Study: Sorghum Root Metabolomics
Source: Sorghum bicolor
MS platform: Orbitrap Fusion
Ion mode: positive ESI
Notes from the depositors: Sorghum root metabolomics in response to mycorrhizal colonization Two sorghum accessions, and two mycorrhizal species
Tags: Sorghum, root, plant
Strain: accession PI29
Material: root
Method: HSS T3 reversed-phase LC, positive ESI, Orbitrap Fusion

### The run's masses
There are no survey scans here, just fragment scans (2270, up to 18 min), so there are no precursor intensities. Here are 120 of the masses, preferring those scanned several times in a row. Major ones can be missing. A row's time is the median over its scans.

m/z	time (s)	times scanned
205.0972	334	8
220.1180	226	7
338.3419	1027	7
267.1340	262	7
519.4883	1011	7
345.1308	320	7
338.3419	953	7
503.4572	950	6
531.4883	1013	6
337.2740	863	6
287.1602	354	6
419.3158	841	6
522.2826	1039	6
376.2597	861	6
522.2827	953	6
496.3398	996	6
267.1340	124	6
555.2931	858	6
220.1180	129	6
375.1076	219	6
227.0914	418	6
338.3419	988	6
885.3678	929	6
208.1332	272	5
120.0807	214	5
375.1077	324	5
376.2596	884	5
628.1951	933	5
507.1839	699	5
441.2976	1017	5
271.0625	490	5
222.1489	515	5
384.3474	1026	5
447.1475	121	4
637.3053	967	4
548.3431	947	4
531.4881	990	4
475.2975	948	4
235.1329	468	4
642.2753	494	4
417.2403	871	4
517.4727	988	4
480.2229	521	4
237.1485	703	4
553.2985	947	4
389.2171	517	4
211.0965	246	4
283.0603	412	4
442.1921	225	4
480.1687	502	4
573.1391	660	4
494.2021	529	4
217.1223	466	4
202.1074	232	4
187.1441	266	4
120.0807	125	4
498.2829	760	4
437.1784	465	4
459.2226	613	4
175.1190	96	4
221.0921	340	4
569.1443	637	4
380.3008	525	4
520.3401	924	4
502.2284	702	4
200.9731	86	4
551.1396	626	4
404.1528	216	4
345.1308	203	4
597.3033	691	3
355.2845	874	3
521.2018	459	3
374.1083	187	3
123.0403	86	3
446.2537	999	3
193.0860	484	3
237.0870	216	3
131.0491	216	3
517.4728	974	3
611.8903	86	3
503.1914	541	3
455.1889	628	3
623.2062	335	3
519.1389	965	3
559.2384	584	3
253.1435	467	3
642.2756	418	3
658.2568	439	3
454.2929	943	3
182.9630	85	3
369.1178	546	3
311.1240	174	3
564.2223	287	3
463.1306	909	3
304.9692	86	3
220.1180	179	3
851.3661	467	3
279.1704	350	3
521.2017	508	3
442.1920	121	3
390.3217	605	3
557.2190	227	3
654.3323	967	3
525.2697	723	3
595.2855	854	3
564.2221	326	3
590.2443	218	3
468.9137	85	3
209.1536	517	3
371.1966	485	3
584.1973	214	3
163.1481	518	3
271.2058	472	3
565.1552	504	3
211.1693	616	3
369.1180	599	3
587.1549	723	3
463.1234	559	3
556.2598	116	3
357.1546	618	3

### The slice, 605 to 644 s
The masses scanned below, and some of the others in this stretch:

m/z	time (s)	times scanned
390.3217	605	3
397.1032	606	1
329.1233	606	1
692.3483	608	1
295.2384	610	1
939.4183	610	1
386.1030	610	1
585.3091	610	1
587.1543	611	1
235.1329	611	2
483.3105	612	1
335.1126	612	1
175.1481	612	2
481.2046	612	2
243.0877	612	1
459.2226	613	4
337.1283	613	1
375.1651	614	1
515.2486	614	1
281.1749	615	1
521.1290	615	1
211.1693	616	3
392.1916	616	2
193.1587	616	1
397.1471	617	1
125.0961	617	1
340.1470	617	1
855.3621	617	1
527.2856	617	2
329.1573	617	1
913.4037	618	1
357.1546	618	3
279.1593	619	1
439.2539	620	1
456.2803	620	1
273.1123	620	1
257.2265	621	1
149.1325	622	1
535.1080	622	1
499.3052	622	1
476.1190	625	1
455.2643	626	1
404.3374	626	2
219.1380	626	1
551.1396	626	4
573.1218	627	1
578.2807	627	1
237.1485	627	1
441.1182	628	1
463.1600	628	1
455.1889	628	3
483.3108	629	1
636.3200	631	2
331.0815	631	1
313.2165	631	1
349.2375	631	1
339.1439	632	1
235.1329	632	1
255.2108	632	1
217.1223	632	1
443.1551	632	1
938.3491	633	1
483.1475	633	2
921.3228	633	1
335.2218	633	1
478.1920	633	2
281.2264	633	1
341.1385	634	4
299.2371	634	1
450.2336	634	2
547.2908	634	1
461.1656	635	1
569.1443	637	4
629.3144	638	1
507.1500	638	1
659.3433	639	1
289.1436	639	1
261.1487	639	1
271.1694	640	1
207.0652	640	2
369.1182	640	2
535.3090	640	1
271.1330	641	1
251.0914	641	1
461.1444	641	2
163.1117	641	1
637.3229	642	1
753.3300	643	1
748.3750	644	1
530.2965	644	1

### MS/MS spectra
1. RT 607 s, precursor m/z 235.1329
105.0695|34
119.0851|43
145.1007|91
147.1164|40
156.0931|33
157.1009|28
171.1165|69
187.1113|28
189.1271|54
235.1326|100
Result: Likely formula C14H18O3 ([M+H]+, ion C14H19O3+).
Peaks: 235.1326: precursor; 189.1271: C13H17O+; 187.1113: C13H15O+; 171.1165: C13H15+; 157.1009: C12H13+; 156.0931: C12H12+•; 147.1164: C11H15+; 145.1007: C11H13+; 119.0851: C9H11+; 105.0695: C8H9+

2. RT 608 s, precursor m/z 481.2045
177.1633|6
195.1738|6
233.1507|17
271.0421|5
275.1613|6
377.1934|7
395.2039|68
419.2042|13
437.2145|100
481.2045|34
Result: Likely formula C22H34O10 ([M+Na]+, ion C22H34NaO10+).
Peaks: 481.2045: precursor; 437.2145: C21H34NaO8+; 395.2039: C19H32NaO7+; 377.1934: C19H30NaO6+; 275.1613: C15H24NaO3+; 271.0421: C9H12NaO8+; 233.1507: C13H22NaO2+; 195.1738: C13H23O+; 177.1633: C13H21+
Possible structures for C22H34O10 [M+Na]+ (probability): CC1=CC(=O)CC(C)(C)C1CCC(C)OC1OC(COC(=O)CC(=O)O)C(O)C(O)C1O 35%; none of these 65%

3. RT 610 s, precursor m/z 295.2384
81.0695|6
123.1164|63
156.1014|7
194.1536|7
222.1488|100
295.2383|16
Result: Likely formula C17H30N2O2 ([M+H]+, ion C17H31N2O2+).
Peaks: 295.2383: precursor; 222.1488: C13H20NO2+; 194.1536: C12H20NO+; 156.1014: C8H14NO2+; 123.1164: C9H15+; 81.0695: C6H9+
Possible structures for C17H30N2O2 [M+H]+ (probability): CC1(C)CC(N2C(=O)CC(C(C)(C)C)C2=O)CC(C)(C)N1 7%; CCC(C)C1CC(=O)N(C2CC(C)(C)NC(C)(C)C2)C1=O 5%; CCCCC1CC(=O)N(C2CC(C)(C)NC(C)(C)C2)C1=O 4%; CC(C)CC1CC(=O)N(C2CC(C)(C)NC(C)(C)C2)C1=O 3%; none of these 81%

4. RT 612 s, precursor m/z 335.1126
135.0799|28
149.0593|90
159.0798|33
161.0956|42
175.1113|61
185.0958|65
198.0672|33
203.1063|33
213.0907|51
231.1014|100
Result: Likely formula C17H18O7 ([M+H]+, ion C17H19O7+).
Peaks: 231.1014: C14H15O3+; 213.0907: C14H13O2+; 203.1063: C13H15O2+; 198.0672: C13H10O2+•; 185.0958: C13H13O+; 175.1113: C12H15O+; 161.0956: C11H13O+; 159.0798: C11H11O+; 149.0593: C9H9O2+; 135.0799: C9H11O+

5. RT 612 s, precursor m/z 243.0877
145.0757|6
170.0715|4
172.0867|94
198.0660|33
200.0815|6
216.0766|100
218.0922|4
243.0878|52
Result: [M+H]+, C12H10N4O2, Cc1cc2nc3nc(O)nc(O)c3nc2cc1C, lumichrome [level 2]. Belongs to Organoheterocyclic compounds > Pteridines and derivatives.
Peaks: 243.0878: precursor; 216.0766: C11H10N3O2+; 200.0815: C11H10N3O+; 198.0660: C11H8N3O+; 172.0867: C10H10N3+; 170.0715: C10H8N3+; 145.0757: C9H9N2+

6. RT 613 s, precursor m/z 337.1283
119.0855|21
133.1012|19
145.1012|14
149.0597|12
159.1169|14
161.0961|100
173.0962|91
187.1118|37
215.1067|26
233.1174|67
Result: Likely formula C17H20O7 ([M+H]+, ion C17H21O7+).
Peaks: 233.1174: C14H17O3+; 215.1067: C14H15O2+; 187.1118: C13H15O+; 173.0962: C12H13O+; 161.0961: C11H13O+; 159.1169: C12H15+; 149.0597: C9H9O2+; 145.1012: C11H13+; 133.1012: C10H13+; 119.0855: C9H11+

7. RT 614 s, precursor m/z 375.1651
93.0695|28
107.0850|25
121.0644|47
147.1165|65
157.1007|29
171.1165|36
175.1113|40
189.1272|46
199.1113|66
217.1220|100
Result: [M+H]+ of C17H26O9; a weak lead is CC(CC=CCC(C)C(CC(=O)O)OC(=O)CC(=O)O)C(O)CC(=O)O or something close to it.
Peaks: 217.1220: C14H17O2+; 199.1113: C14H15O+; 189.1272: C13H17O+; 175.1113: C12H15O+; 171.1165: C13H15+; 157.1007: C12H13+; 147.1165: C11H15+; 121.0644: C8H9O+; 107.0850: C8H11+; 93.0695: C7H9+

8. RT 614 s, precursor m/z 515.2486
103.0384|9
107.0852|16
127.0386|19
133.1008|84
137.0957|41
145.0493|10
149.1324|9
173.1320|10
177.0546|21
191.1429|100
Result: Likely formula C25H38O11 ([M+H]+, ion C25H39O11+).
Peaks: 191.1429: C13H19O+; 177.0546: C10H9O3+; 173.1320: C13H17+; 149.1324: C11H17+; 145.0493: C6H9O4+; 137.0957: C9H13O+; 133.1008: C10H13+; 127.0386: C6H7O3+; 107.0852: C8H11+; 103.0384: C4H7O3+
Possible structures for C25H38O11 [M+H]+ (probability): CC1=CC(=O)CC(C)(C)C1C=CC(C)OC1OC(COC(=O)CC(C)(O)CC(=O)O)C(O)C(O)C1O (in silico) 9%; CC1=CC(=O)CC(C)(C)C1C=CC(C)OC1OC(CO)C(O)C(OC(=O)CC(C)(O)CC(=O)O)C1O (in silico) 7%; none of these 84%

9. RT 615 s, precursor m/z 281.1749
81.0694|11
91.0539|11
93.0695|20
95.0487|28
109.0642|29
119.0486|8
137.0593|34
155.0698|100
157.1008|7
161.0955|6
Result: Likely formula C16H24O4 ([M+H]+, ion C16H25O4+).
Peaks: 161.0955: C11H13O+; 155.0698: C8H11O3+; 137.0593: C8H9O2+; 119.0486: C8H7O+; 109.0642: C7H9O+; 95.0487: C6H7O+; 93.0695: C7H9+; 91.0539: C7H7+; 81.0694: C6H9+

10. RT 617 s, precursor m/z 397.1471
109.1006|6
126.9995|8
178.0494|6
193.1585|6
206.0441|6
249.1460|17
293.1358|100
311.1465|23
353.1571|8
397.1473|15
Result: Elutes with scan 7, and the two masses fit one molecule, C17H26O9, as [M+H]+ there and [M+Na]+ here. The ion is then C17H26NaO9+.
Peaks: 397.1473: precursor; 353.1571: C16H26NaO7+; 311.1465: C14H24NaO6+; 293.1358: C14H22NaO5+; 249.1460: C13H22NaO3+; 193.1585: C13H21O+; 126.9995: C3H4NaO4+; 109.1006: C8H13+

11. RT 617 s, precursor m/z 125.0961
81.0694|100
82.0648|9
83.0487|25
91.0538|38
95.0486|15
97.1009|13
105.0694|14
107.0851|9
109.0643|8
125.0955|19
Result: Likely formula C8H12O ([M+H]+, ion C8H13O+).
Peaks: 125.0955: precursor; 109.0643: C7H9O+; 107.0851: C8H11+; 97.1009: C7H13+; 95.0486: C6H7O+; 91.0538: C7H7+; 83.0487: C5H7O+; 81.0694: C6H9+
Possible structures for C8H12O [M+H]+ (probability): 3,4-dimethyl-2-methylidenecyclopentan-1-one, C=C1C(=O)CC(C)C1C 6%; 4,4-dimethyl-2-methylidenecyclopentan-1-one, C=C1CC(C)(C)CC1=O 4%; none of these 90%

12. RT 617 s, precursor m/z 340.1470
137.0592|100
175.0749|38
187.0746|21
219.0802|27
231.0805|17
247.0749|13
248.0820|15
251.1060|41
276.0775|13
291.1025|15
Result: Low-mass fragments fit 137.0592 C8H9O2+. Ranked ion formulas (unconfirmed): C20H23NO2P+ 0.08. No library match.

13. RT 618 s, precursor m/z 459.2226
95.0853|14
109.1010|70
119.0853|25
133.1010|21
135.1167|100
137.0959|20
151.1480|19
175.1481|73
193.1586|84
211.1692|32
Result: Appears at about the same time as scan 2, and together they fit one molecule, C22H34O10, as [M+Na]+ there and [M+H]+ here. [M+H]+ of C22H34O10; a weak lead is CC1=CC(=O)CC(C)(C)C1CCC(C)OC1OC(COC(=O)CC(=O)O)C(O)C(O)C1O or something close to it. Class: Fatty Acyls.
Peaks: 211.1692: C13H23O2+; 193.1586: C13H21O+; 175.1481: C13H19+; 151.1480: C11H19+; 137.0959: C9H13O+; 135.1167: C10H15+; 133.1010: C10H13+; 119.0853: C9H11+; 109.1010: C8H13+; 95.0853: C7H11+

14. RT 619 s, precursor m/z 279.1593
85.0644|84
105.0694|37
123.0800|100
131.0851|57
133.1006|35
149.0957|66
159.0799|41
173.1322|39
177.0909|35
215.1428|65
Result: Likely formula C16H22O4 ([M+H]+, ion C16H23O4+).
Peaks: 215.1428: C15H19O+; 177.0909: C11H13O2+; 173.1322: C13H17+; 159.0799: C11H11O+; 149.0957: C10H13O+; 133.1006: C10H13+; 131.0851: C10H11+; 123.0800: C8H11O+; 105.0694: C8H9+; 85.0644: C5H9O+

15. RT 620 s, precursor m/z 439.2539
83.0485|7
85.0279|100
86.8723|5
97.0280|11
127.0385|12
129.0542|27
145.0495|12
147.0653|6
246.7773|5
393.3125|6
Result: Likely formula C20H38O10 ([M+H]+, ion C20H39O10+). Class: Fatty Acyls.
Peaks: 147.0653: C6H11O4+; 145.0495: C6H9O4+; 129.0542: C6H9O3+; 127.0385: C6H7O3+; 97.0280: C5H5O2+; 85.0279: C4H5O2+; 83.0485: C5H7O+
Possible structures for C20H38O10 [M+H]+ (probability): CCCCCCCCOC1OC(CO)C(O)C(O)C1OC1OC(C)C(O)C(O)C1O 11%; CCCCCCCCOC1OC(CO)C(OC2OC(C)C(O)C(O)C2O)C(O)C1O 4%; CCCCCCCCOC1OC(COC2OC(C)C(O)C(O)C2O)C(O)C(O)C1O 4%; CCCCCCCCOC1OC(CO)C(O)C(OC2OC(C)C(O)C(O)C2O)C1O 3%; none of these 78%

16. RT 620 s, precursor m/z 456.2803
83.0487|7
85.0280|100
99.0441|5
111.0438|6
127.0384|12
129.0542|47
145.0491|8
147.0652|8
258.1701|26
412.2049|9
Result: Comes out with scan 15, and together they fit one molecule, C20H38O10, as [M+H]+ there and [M+NH4]+ here. [M+NH4]+ of C20H38O10; a weak lead is CCCCCCCCOC1OC(COC2OC(C)C(O)C(O)C2O)C(O)C(O)C1O or something close to it. Class: Fatty Acyls.
Peaks: 147.0652: C6H11O4+; 145.0491: C6H9O4+; 129.0542: C6H9O3+; 127.0384: C6H7O3+; 111.0438: C6H7O2+; 99.0441: C5H7O2+; 85.0280: C4H5O2+; 83.0487: C5H7O+
Possible structures for C20H38O10 [M+NH4]+ (probability): CCCCCCCCOC1OC(COC2OC(C)C(O)C(O)C2O)C(O)C(O)C1O 16%; CCCCCCCCOC1OC(CO)C(O)C(O)C1OC1OC(C)C(O)C(O)C1O 5%; CCCCCCCCOC1OC(CO)C(OC2OC(C)C(O)C(O)C2O)C(O)C1O 5%; CCCCCCCCOC1OC(CO)C(O)C(OC2OC(C)C(O)C(O)C2O)C1O 4%; none of these 70%

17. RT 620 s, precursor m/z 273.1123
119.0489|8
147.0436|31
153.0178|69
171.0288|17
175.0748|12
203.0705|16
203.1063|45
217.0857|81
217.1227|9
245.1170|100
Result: Ion formula C16H17O4+; adduct and structure open.
Peaks: 245.1170: C15H17O3+; 217.1227: C14H17O2+; 217.0857: C13H13O3+; 203.1063: C13H15O2+; 203.0705: C12H11O3+; 175.0748: C11H11O2+; 153.0178: C7H5O4+; 147.0436: C9H7O2+; 119.0489: C8H7O+

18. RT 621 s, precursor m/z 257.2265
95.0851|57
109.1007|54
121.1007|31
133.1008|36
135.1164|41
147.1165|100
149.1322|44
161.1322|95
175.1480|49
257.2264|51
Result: Ion formula C19H29+; adduct and structure open. Class: Steroids and steroid derivatives.
Peaks: 257.2264: precursor; 175.1480: C13H19+; 161.1322: C12H17+; 149.1322: C11H17+; 147.1165: C11H15+; 135.1164: C10H15+; 133.1008: C10H13+; 121.1007: C9H13+; 109.1007: C8H13+; 95.0851: C7H11+
Possible structures (probability): Androstane-3,17-diol, CC12CCC3C(CCC4CC(O)CCC43C)C1CCC2O as [M+H-2H2O]+ 11%; CC12CCCC1C1CC=C3CC(O)CCC3(C)C1CC2 as [M+H-H2O]+ 9%; CC12CCCC=C1CCC1C2CCC2(C)C(O)CCC12 as [M+H-H2O]+ 9%; none of these 71%

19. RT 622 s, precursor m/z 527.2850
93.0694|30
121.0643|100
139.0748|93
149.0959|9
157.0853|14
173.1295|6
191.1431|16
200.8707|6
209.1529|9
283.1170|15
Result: Ion formula C27H43O10+; adduct and structure open.
Peaks: 283.1170: C14H19O6+; 209.1529: C13H21O2+; 191.1431: C13H19O+; 157.0853: C8H13O3+; 149.0959: C10H13O+; 139.0748: C8H11O2+; 121.0643: C8H9O+; 93.0694: C7H9+

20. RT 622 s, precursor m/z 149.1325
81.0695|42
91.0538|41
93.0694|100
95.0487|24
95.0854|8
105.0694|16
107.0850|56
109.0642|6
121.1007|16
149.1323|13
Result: Ion formula C11H17+; adduct and structure open.
Peaks: 149.1323: precursor; 121.1007: C9H13+; 107.0850: C8H11+; 105.0694: C8H9+; 95.0854: C7H11+; 93.0694: C7H9+; 91.0538: C7H7+; 81.0695: C6H9+

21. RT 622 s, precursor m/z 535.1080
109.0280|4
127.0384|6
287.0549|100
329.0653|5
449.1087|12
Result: Likely formula C24H22O14 ([M+H]+, ion C24H23O14+).
Peaks: 329.0653: C17H13O7+; 287.0549: C15H11O6+; 127.0384: C6H7O3+; 109.0280: C6H5O2+

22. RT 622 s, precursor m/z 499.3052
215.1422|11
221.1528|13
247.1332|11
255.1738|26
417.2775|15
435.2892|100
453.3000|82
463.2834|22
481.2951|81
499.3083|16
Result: Ion formula C30H43O6+; adduct and structure open.
Peaks: 499.3083: precursor; 463.2834: C30H39O4+; 453.3000: C29H41O4+; 435.2892: C29H39O3+; 417.2775: C29H37O2+; 255.1738: C18H23O+; 221.1528: C14H21O2+; 215.1422: C15H19O+

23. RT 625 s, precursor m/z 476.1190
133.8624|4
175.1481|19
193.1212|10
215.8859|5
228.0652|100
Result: Best ion formula, uncertain: C22H22NO11+.
Peaks: 228.0652: C13H10NO3+; 193.1212: C12H17O2+

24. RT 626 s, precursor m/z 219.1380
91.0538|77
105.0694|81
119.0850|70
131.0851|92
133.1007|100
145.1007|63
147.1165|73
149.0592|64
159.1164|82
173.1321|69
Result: Ion formula C14H19O2+; adduct and structure open.
Peaks: 173.1321: C13H17+; 159.1164: C12H15+; 149.0592: C9H9O2+; 147.1165: C11H15+; 145.1007: C11H13+; 133.1007: C10H13+; 131.0851: C10H11+; 119.0850: C9H11+; 105.0694: C8H9+; 91.0538: C7H7+

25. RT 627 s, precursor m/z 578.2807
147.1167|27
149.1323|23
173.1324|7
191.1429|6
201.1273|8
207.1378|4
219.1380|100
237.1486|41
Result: Likely formula C26H40O13 ([M+NH4]+, ion C26H44NO13+).
Peaks: 237.1486: C14H21O3+; 219.1380: C14H19O2+; 207.1378: C13H19O2+; 201.1273: C14H17O+; 191.1429: C13H19O+; 173.1324: C13H17+; 149.1323: C11H17+; 147.1167: C11H15+

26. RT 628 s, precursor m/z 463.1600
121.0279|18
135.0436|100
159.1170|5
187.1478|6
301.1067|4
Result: Best ion formula, uncertain: C23H27O10+.
Peaks: 301.1067: C17H17O5+; 187.1478: C14H19+; 159.1170: C12H15+; 135.0436: C8H7O2+; 121.0279: C7H5O2+

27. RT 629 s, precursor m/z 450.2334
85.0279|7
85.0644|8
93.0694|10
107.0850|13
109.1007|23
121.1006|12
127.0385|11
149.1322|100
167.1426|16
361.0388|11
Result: Likely formula C20H32O10 ([M+NH4]+, ion C20H36NO10+).
Peaks: 167.1426: C11H19O+; 149.1322: C11H17+; 127.0385: C6H7O3+; 121.1006: C9H13+; 109.1007: C8H13+; 107.0850: C8H11+; 93.0694: C7H9+; 85.0644: C5H9O+; 85.0279: C4H5O2+

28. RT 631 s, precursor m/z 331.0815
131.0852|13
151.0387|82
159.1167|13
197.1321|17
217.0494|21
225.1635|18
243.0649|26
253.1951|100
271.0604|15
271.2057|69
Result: Ion formula C17H15O7+; adduct and structure open.

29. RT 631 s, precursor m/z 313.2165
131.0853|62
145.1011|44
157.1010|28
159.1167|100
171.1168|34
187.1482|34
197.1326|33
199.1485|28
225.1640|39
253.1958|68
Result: Ion formula C21H29O2+; adduct and structure open.
Peaks: 225.1640: C17H21+; 199.1485: C15H19+; 197.1326: C15H17+; 187.1482: C14H19+; 171.1168: C13H15+; 159.1167: C12H15+; 157.1010: C12H13+; 145.1011: C11H13+; 131.0853: C10H11+

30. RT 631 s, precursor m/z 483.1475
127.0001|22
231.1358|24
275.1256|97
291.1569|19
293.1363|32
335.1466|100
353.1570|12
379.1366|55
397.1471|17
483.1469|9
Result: Likely formula C20H28O12 ([M+Na]+, ion C20H28NaO12+).
Peaks: 483.1469: precursor; 397.1471: C19H25O9+; 379.1366: C19H23O8+; 353.1570: C16H26NaO7+; 291.1569: C15H24NaO4+; 275.1256: C14H20NaO4+; 231.1358: C13H20NaO2+; 127.0001: C3H4NaO4+

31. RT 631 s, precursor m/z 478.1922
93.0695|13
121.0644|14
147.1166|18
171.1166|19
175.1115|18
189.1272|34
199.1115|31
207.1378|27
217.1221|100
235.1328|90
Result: Comes out with scan 30, and together they fit one molecule, C20H28O12, as [M+Na]+ there and [M+NH4]+ here. So this ion is probably C20H32NO12+.
Peaks: 235.1328: C14H19O3+; 217.1221: C14H17O2+; 207.1378: C13H19O2+; 199.1115: C14H15O+; 189.1272: C13H17O+; 175.1115: C12H15O+; 171.1166: C13H15+; 147.1166: C11H15+; 121.0644: C8H9O+; 93.0695: C7H9+

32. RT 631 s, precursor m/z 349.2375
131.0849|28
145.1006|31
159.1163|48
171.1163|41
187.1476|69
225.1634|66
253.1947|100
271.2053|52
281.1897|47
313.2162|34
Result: Ion formula C21H33O4+; adduct and structure open.
Peaks: 313.2162: C21H29O2+; 281.1897: C20H25O+; 271.2053: C19H27O+; 253.1947: C19H25+; 187.1476: C14H19+; 171.1163: C13H15+; 159.1163: C12H15+; 145.1006: C11H13+; 131.0849: C10H11+

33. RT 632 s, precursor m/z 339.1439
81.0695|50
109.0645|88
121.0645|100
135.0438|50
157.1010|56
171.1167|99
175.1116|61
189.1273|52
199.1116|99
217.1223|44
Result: Precursor ion composition C17H23O7+; no structure assigned.
Peaks: 217.1223: C14H17O2+; 199.1116: C14H15O+; 189.1273: C13H17O+; 175.1116: C12H15O+; 171.1167: C13H15+; 157.1010: C12H13+; 135.0438: C8H7O2+; 121.0645: C8H9O+; 109.0645: C7H9O+; 81.0695: C6H9+

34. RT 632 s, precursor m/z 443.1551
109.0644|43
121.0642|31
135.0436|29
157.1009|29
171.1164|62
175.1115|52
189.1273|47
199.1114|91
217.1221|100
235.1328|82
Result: Best formula C20H26O11 as [M+H]+; not identified further.
Peaks: 235.1328: C14H19O3+; 217.1221: C14H17O2+; 199.1114: C14H15O+; 189.1273: C13H17O+; 175.1115: C12H15O+; 171.1164: C13H15+; 157.1009: C12H13+; 135.0436: C8H7O2+; 121.0642: C8H9O+; 109.0644: C7H9O+

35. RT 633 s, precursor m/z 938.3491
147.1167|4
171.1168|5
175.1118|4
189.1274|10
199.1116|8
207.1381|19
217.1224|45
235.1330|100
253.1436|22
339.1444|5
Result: Best ion formula, uncertain: C40H60NO24+. Another ion of the same compound would help confirm this.
Peaks: 253.1436: C14H21O4+; 235.1330: C14H19O3+; 217.1224: C14H17O2+; 207.1381: C13H19O2+; 199.1116: C14H15O+; 189.1274: C13H17O+; 175.1118: C12H15O+; 171.1168: C13H15+; 147.1167: C11H15+

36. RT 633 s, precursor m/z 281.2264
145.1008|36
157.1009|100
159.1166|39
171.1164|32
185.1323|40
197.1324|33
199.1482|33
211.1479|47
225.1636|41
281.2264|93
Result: Ion formula C21H29+; adduct and structure open.
Peaks: 281.2264: precursor; 225.1636: C17H21+; 211.1479: C16H19+; 199.1482: C15H19+; 197.1324: C15H17+; 185.1323: C14H17+; 171.1164: C13H15+; 159.1166: C12H15+; 157.1009: C12H13+; 145.1008: C11H13+

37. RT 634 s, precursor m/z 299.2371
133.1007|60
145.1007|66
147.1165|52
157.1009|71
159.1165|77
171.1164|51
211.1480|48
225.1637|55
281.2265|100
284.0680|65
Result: Ion formula C21H31O+; adduct and structure open. Class: Steroids and steroid derivatives.
Peaks: 281.2265: C21H29+; 225.1637: C17H21+; 211.1480: C16H19+; 171.1164: C13H15+; 159.1165: C12H15+; 157.1009: C12H13+; 147.1165: C11H15+; 145.1007: C11H13+; 133.1007: C10H13+
Possible structures for C21H32O2 [M+H-H2O]+ (probability): 5beta-pregnan-3,20-dione, CC(=O)C1CCC2C3CCC4CC(=O)CCC4(C)C3CCC12C 29%; C=C1CCC2C3CCC4CC(C)(O)CCC4(C=O)C3CCC12C 4%; none of these 67%

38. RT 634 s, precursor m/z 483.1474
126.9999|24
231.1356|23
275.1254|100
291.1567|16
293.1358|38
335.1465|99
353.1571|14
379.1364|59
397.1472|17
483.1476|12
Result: Likely formula C20H28O12 ([M+Na]+, ion C20H28NaO12+).
Peaks: 483.1476: precursor; 397.1472: C19H25O9+; 379.1364: C17H24NaO8+; 353.1571: C16H26NaO7+; 335.1465: C16H24NaO6+; 293.1358: C14H22NaO5+; 291.1567: C15H24NaO4+; 275.1254: C14H20NaO4+; 231.1356: C13H20NaO2+; 126.9999: C3H4NaO4+

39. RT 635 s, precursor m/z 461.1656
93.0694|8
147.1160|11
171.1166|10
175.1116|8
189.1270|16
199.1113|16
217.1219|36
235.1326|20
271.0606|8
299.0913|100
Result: Comes out with scan 30, and together they fit one molecule, C20H28O12, as [M+Na]+ there and [M+H]+ here. The ion is then C20H29O12+.
Peaks: 299.0913: C17H15O5+; 235.1326: C14H19O3+; 217.1219: C14H17O2+; 199.1113: C14H15O+; 189.1270: C13H17O+; 175.1116: C12H15O+; 171.1166: C13H15+; 147.1160: C11H15+; 93.0694: C7H9+

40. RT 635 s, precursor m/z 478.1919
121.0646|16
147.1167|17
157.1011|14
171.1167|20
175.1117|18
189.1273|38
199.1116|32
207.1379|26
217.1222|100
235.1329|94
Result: Elutes with scan 30, and the two masses fit one molecule, C20H28O12, as [M+Na]+ there and [M+NH4]+ here. That would make the ion C20H32NO12+.
Peaks: 235.1329: C14H19O3+; 217.1222: C14H17O2+; 207.1379: C13H19O2+; 199.1116: C14H15O+; 189.1273: C13H17O+; 175.1117: C12H15O+; 171.1167: C13H15+; 157.1011: C12H13+; 147.1167: C11H15+; 121.0646: C8H9O+

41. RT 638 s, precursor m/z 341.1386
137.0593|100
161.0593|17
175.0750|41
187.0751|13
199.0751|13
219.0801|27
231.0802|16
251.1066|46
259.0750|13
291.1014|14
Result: Ion formula C20H21O5+; adduct and structure open.
Peaks: 291.1014: C19H15O3+; 259.0750: C18H11O2+; 251.1066: C17H15O2+; 231.0802: C17H11O+; 219.0801: C16H11O+; 199.0751: C13H11O2+; 187.0751: C12H11O2+; 175.0750: C11H11O2+; 161.0593: C10H9O2+; 137.0593: C8H9O2+

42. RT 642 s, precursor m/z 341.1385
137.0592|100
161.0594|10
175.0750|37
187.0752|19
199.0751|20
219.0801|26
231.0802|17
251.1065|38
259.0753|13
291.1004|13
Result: Ion formula C20H21O5+; adduct and structure open.
Peaks: 291.1004: C19H15O3+; 259.0753: C18H11O2+; 251.1065: C17H15O2+; 231.0802: C17H11O+; 219.0801: C16H11O+; 199.0751: C13H11O2+; 187.0752: C12H11O2+; 175.0750: C11H11O2+; 161.0594: C10H9O2+; 137.0592: C8H9O2+

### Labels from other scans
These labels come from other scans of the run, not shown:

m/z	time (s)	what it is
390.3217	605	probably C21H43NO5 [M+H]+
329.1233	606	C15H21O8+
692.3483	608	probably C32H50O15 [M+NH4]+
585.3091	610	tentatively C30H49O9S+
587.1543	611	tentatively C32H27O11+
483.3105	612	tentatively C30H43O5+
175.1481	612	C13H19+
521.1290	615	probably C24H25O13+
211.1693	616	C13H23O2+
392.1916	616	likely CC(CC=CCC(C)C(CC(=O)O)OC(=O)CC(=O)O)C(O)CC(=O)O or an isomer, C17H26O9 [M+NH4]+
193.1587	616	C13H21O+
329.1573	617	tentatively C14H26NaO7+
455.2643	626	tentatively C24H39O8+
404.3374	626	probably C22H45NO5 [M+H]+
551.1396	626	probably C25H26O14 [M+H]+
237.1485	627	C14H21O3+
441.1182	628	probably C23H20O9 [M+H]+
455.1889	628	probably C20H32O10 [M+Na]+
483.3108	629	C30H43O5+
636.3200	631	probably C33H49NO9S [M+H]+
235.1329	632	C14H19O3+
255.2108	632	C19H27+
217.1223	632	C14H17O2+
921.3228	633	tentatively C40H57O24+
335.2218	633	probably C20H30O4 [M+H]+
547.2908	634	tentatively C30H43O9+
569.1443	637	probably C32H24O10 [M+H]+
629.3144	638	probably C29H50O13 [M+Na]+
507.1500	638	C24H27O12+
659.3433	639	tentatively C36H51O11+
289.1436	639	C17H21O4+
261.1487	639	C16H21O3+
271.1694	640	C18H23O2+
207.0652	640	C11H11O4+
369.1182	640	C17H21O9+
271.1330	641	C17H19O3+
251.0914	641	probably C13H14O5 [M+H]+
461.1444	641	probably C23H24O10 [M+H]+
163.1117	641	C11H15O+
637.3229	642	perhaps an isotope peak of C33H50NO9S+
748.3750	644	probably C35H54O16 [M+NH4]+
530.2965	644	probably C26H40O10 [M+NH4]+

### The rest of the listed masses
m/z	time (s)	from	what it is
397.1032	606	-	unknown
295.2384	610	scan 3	probably C17H30N2O2 [M+H]+
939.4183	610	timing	probably [2M+Na]+ of the molecule that gives 459.2226 (C22H34O10)
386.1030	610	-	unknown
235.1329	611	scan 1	probably C14H18O3 [M+H]+
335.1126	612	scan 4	probably C17H18O7 [M+H]+
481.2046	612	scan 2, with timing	probably [M+Na]+ of the molecule that gives 459.2226 (C22H34O10)
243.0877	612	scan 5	putatively lumichrome, C12H10N4O2 [M+H]+
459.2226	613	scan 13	tentatively CC1=CC(=O)CC(C)(C)C1CCC(C)OC1OC(COC(=O)CC(=O)O)C(O)C(O)C1O or an isomer, C22H34O10 [M+H]+
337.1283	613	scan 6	probably C17H20O7 [M+H]+
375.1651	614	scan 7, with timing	probably [M+H]+ of the molecule that gives 392.1916 (C17H26O9)
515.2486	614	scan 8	probably C25H38O11 [M+H]+
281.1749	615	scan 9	probably C16H24O4 [M+H]+
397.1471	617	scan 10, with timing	probably [M+Na]+ of the molecule that gives 392.1916 (C17H26O9)
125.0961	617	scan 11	probably C8H12O [M+H]+
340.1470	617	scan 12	unknown
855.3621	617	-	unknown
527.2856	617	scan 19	C27H43O10+
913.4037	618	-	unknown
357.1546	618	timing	probably [M+H-H2O]+ of the molecule that gives 392.1916 (C17H26O9)
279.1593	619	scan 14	probably C16H22O4 [M+H]+
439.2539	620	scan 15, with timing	probably [M+H]+ of the molecule that gives 456.2803 (C20H38O10)
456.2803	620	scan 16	tentatively CCCCCCCCOC1OC(COC2OC(C)C(O)C(O)C2O)C(O)C(O)C1O or an isomer, C20H38O10 [M+NH4]+
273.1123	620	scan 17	C16H17O4+
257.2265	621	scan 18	C19H29+
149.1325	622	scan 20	C11H17+
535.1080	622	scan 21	probably C24H22O14 [M+H]+
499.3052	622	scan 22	C30H43O6+
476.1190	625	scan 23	tentatively C22H22NO11+
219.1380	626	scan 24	C14H19O2+
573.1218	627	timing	probably [M+Na]+ of the molecule that gives 551.1396 (C25H26O14)
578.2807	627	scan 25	probably C26H40O13 [M+NH4]+
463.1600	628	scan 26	tentatively C23H27O10+
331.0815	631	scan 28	probably C17H15O7+
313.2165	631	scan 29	C21H29O2+
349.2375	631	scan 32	C21H33O4+
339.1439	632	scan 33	C17H23O7+
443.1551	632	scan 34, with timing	probably [M+H-H2O]+ of the molecule that gives 461.1656 (C20H28O12)
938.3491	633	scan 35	tentatively C40H60NO24+
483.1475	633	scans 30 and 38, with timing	probably [M+Na]+ of the molecule that gives 461.1656 (C20H28O12)
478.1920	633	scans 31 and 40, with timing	probably [M+NH4]+ of the molecule that gives 461.1656 (C20H28O12)
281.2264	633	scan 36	C21H29+
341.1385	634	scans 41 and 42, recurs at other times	C20H21O5+ (perhaps background, or a peak's tail)
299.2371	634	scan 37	C21H31O+
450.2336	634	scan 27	probably C20H32O10 [M+NH4]+
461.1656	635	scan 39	probably C20H28O12 [M+H]+
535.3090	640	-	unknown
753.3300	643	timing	probably [M+Na]+ of the molecule that gives 748.3750 (C35H54O16)

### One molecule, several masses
- At 613 s, 3 masses probably come from one molecule, tentatively CC1=CC(=O)CC(C)(C)C1CCC(C)OC1OC(COC(=O)CC(=O)O)C(O)C(O)C1O or an isomer (C22H34O10): 459.2226 [M+H]+, 481.2046 [M+Na]+ and 939.4183 [2M+Na]+.
- At 616 s, 4 masses probably come from one molecule, likely CC(CC=CCC(C)C(CC(=O)O)OC(=O)CC(=O)O)C(O)CC(=O)O or an isomer (C17H26O9): 392.1916 [M+NH4]+, 375.1651 [M+H]+, 397.1471 [M+Na]+ and 357.1546 [M+H-H2O]+.
- At 620 s, 2 masses probably come from one molecule, tentatively CCCCCCCCOC1OC(COC2OC(C)C(O)C(O)C2O)C(O)C(O)C1O or an isomer (C20H38O10): 456.2803 [M+NH4]+ and 439.2539 [M+H]+.
- At 626 s, 2 masses probably come from one molecule, C25H26O14: 551.1396 [M+H]+ and 573.1218 [M+Na]+.
- At 635 s, 4 masses probably come from one molecule, C20H28O12: 461.1656 [M+H]+, 483.1475 [M+Na]+, 478.1920 [M+NH4]+ and 443.1551 [M+H-H2O]+.
- At 644 s, 2 masses probably come from one molecule, C35H54O16: 748.3750 [M+NH4]+ and 753.3300 [M+Na]+.